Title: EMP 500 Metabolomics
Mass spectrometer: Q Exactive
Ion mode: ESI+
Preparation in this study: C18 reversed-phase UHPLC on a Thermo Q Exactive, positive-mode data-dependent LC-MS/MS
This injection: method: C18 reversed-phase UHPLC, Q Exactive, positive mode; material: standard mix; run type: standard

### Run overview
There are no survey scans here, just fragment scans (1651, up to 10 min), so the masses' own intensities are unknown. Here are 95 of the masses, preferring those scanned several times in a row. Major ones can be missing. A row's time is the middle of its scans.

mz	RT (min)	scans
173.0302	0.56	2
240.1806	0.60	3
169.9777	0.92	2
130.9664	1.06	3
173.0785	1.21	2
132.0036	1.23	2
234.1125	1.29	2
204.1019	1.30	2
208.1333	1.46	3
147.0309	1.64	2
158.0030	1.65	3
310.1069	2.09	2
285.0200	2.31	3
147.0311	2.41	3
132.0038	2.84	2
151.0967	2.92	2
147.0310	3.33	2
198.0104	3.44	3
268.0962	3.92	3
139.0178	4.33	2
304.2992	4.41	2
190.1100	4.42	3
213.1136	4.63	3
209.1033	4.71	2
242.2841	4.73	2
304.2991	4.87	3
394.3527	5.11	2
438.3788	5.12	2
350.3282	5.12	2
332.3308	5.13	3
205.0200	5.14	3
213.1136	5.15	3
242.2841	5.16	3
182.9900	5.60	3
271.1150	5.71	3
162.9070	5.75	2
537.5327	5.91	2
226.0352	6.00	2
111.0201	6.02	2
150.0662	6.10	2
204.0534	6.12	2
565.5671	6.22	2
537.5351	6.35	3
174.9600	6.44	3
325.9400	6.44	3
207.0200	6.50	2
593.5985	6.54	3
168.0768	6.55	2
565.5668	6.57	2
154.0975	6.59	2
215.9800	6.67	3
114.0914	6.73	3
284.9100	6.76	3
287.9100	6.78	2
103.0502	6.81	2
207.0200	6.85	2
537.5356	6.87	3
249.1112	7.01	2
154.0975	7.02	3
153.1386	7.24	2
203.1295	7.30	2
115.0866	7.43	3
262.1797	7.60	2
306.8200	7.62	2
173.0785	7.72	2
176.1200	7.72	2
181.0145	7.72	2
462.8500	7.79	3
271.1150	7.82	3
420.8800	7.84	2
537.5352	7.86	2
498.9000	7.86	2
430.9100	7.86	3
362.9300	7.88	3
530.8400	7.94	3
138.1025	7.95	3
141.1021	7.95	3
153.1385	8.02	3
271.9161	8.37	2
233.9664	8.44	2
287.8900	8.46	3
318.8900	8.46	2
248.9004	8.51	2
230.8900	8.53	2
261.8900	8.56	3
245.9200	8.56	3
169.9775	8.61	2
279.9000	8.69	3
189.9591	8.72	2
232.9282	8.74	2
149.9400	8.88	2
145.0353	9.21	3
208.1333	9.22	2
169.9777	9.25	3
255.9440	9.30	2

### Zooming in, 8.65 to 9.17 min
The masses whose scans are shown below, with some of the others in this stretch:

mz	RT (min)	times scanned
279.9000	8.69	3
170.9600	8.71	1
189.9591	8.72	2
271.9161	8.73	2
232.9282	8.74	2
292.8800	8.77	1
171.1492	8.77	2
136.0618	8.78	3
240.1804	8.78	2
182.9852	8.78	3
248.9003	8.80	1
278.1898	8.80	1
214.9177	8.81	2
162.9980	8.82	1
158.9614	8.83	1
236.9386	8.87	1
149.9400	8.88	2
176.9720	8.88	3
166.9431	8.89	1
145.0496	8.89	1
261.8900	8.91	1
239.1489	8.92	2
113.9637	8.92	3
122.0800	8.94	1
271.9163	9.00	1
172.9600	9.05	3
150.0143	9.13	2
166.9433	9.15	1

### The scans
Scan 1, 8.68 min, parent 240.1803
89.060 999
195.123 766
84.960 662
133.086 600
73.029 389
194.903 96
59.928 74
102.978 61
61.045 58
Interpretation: [M+NH4]+ of C10H22O5; a weak lead is 3,6,9,12-Tetraoxatetradecan-1-ol, CCOCCOCCOCCOCCO or something close to it. (p = 0.52). Likely class: Organooxygen compounds.
Structure candidates for C10H22O5 [M+NH4]+, most likely first: 0.43 3,6,9,12-Tetraoxatetradecan-1-ol, CCOCCOCCOCCOCCO | 0.57 other
Peaks: 73.029 C3H5O2+ | 89.060 C4H9O2+ | 195.123 C8H19O5+ loss of C2H7N

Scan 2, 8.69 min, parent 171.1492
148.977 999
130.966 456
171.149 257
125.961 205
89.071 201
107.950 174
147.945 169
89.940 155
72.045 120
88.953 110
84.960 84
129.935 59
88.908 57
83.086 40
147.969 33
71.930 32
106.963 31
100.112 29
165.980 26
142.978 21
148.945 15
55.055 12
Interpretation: Best ion formula, uncertain: C9H19N2O+. Some main peaks are unassigned, so the spectrum may be mixed.

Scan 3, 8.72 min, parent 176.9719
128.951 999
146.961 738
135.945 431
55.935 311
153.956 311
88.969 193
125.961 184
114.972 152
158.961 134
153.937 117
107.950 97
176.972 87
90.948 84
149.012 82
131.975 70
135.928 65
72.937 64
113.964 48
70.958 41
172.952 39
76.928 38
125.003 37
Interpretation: Reads as inorganic or metal-containing ion. (p = 0.80)

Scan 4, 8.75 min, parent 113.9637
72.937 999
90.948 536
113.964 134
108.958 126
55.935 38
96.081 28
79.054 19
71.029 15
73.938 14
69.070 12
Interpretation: Probably not a sample metabolite as such: iron adduct ion, FeC2H4NO+. (p = 0.97)

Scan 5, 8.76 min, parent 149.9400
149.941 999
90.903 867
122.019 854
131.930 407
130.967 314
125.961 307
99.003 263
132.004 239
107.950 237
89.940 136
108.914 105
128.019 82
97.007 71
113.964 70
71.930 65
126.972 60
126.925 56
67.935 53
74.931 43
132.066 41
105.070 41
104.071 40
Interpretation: Reads as inorganic or metal-containing ion. (p = 0.80)

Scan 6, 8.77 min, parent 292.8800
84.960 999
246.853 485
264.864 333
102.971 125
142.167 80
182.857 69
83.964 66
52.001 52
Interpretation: Reads as inorganic or metal-containing ion. (p = 0.80)

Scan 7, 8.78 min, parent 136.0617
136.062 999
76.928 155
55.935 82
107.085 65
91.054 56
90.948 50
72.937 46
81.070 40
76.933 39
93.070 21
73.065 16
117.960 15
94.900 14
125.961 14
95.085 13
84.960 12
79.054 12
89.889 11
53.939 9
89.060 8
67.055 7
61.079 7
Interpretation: Composition C5H6N5+; not identified further. This scan alone may not settle the call.

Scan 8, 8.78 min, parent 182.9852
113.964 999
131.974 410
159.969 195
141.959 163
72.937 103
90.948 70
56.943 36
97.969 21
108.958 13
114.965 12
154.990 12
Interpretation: Reads as inorganic or metal-containing ion. (p = 0.80)

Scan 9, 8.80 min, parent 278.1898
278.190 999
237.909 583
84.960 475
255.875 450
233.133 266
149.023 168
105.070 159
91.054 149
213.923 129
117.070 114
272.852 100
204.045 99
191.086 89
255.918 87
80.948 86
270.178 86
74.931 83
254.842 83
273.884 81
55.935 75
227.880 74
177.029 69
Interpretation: Composition C20H24N+; not identified further. Some main peaks are unassigned, so the spectrum may be mixed.

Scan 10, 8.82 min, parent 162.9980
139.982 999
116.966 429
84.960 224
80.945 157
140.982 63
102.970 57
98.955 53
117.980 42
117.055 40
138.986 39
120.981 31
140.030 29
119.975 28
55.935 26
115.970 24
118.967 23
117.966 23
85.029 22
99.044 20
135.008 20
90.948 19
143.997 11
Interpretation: Reads as inorganic or metal-containing ion. This scan alone may not settle the call. (p = 0.78)

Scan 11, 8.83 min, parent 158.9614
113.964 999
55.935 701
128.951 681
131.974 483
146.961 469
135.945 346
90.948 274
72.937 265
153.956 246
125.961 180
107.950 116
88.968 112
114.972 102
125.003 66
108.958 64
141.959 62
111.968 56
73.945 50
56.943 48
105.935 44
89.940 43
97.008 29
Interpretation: Reads as salt cluster ion. (p = 0.80)

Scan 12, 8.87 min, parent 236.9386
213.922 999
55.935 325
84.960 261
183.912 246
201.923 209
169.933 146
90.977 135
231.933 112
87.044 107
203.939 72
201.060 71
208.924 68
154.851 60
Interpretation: Reads as inorganic or metal-containing ion. (p = 0.80)

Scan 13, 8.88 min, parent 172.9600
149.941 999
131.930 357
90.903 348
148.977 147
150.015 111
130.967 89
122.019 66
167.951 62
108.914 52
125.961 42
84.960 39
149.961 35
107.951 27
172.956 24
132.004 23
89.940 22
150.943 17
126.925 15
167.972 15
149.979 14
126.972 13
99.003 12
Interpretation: Reads as inorganic or metal-containing ion. (p = 0.80)

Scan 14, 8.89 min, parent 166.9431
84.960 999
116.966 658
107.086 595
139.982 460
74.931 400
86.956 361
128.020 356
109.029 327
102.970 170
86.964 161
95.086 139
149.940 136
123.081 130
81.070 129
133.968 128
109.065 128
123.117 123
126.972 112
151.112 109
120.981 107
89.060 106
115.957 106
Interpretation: Reads as inorganic or metal-containing ion. (p = 0.80)

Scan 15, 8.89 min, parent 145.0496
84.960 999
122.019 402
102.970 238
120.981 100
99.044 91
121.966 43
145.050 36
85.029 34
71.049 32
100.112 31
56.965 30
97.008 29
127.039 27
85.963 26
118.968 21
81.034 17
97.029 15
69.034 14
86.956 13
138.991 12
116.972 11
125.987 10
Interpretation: Best ion formula, uncertain: C6H9O4+. Some main peaks are unassigned, so the spectrum may be mixed.

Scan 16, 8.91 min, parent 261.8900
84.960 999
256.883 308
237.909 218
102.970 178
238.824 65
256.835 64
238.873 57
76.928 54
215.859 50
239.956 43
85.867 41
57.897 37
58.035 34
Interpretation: Reads as inorganic or metal-containing ion. (p = 0.80)

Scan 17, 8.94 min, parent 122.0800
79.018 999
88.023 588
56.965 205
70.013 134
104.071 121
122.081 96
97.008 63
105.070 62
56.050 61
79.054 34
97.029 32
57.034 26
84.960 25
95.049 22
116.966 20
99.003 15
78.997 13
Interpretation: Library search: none. No formula scored well. Precursor loses H2O to 104.071. By mass alone: 104.071 C4H10NO2+, 56.050 C3H6N+.

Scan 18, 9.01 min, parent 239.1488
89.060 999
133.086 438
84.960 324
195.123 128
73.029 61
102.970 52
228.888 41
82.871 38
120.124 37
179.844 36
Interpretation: Likely pentaethylene glycol, OCCOCCOCCOCCOCCO or a close isomer (C10H22O6, [M+H]+). (p = 0.81). Likely class: Organooxygen compounds.
Structure candidates for C10H22O6 [M+H]+, most likely first: 0.42 pentaethylene glycol, OCCOCCOCCOCCOCCO | 0.58 other
Peaks: 73.029 C3H5O2+ | 89.060 C4H9O2+ | 133.086 C6H13O3+ | 195.123 C8H19O5+ loss of C2H4O

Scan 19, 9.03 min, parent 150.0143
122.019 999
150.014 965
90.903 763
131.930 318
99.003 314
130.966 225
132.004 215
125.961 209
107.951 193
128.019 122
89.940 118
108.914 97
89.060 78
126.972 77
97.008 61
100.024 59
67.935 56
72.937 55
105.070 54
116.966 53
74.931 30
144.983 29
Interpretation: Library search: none. No formula scored well. Precursor loses H2O to 132.004, CO to 122.019.

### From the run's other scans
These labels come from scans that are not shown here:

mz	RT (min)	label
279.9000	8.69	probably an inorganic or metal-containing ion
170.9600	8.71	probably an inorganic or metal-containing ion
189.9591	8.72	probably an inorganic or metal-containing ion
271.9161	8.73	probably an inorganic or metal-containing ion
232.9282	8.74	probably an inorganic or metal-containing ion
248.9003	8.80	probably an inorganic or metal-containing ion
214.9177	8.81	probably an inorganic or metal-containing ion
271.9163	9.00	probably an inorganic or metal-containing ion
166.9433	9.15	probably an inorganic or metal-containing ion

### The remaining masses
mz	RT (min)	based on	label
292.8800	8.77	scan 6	probably an inorganic or metal-containing ion
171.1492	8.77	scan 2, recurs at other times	tentatively C9H19N2O+ (the spectrum may be mixed) (perhaps background, or a peak's tail)
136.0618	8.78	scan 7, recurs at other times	probably C5H6N5+ (perhaps background, or a peak's tail)
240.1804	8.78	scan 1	tentatively 3,6,9,12-Tetraoxatetradecan-1-ol or an isomer, C10H22O5 [M+NH4]+, usually a lab contaminant
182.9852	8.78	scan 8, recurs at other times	probably an inorganic or metal-containing ion (perhaps background, or a peak's tail)
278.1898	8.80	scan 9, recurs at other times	probably C20H24N+ (the spectrum may be mixed) (perhaps background, or a peak's tail)
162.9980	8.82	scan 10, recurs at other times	probably an inorganic or metal-containing ion (perhaps background, or a peak's tail)
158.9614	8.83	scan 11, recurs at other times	probably a salt cluster ion (perhaps background, or a peak's tail)
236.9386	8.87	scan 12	probably an inorganic or metal-containing ion
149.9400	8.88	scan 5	probably an inorganic or metal-containing ion
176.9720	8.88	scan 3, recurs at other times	probably an inorganic or metal-containing ion (perhaps background, or a peak's tail)
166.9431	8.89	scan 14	probably an inorganic or metal-containing ion
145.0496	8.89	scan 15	tentatively C6H9O4+ (the spectrum may be mixed)
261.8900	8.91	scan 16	probably an inorganic or metal-containing ion
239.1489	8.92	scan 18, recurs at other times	likely pentaethylene glycol or an isomer, C10H22O6 [M+H]+, usually a lab contaminant (perhaps background, or a peak's tail)
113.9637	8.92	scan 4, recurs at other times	probably an iron adduct ion (perhaps background, or a peak's tail)
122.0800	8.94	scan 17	unknown
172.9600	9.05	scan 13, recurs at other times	probably an inorganic or metal-containing ion (perhaps background, or a peak's tail)
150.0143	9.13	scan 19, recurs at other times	unknown (perhaps background, or a peak's tail)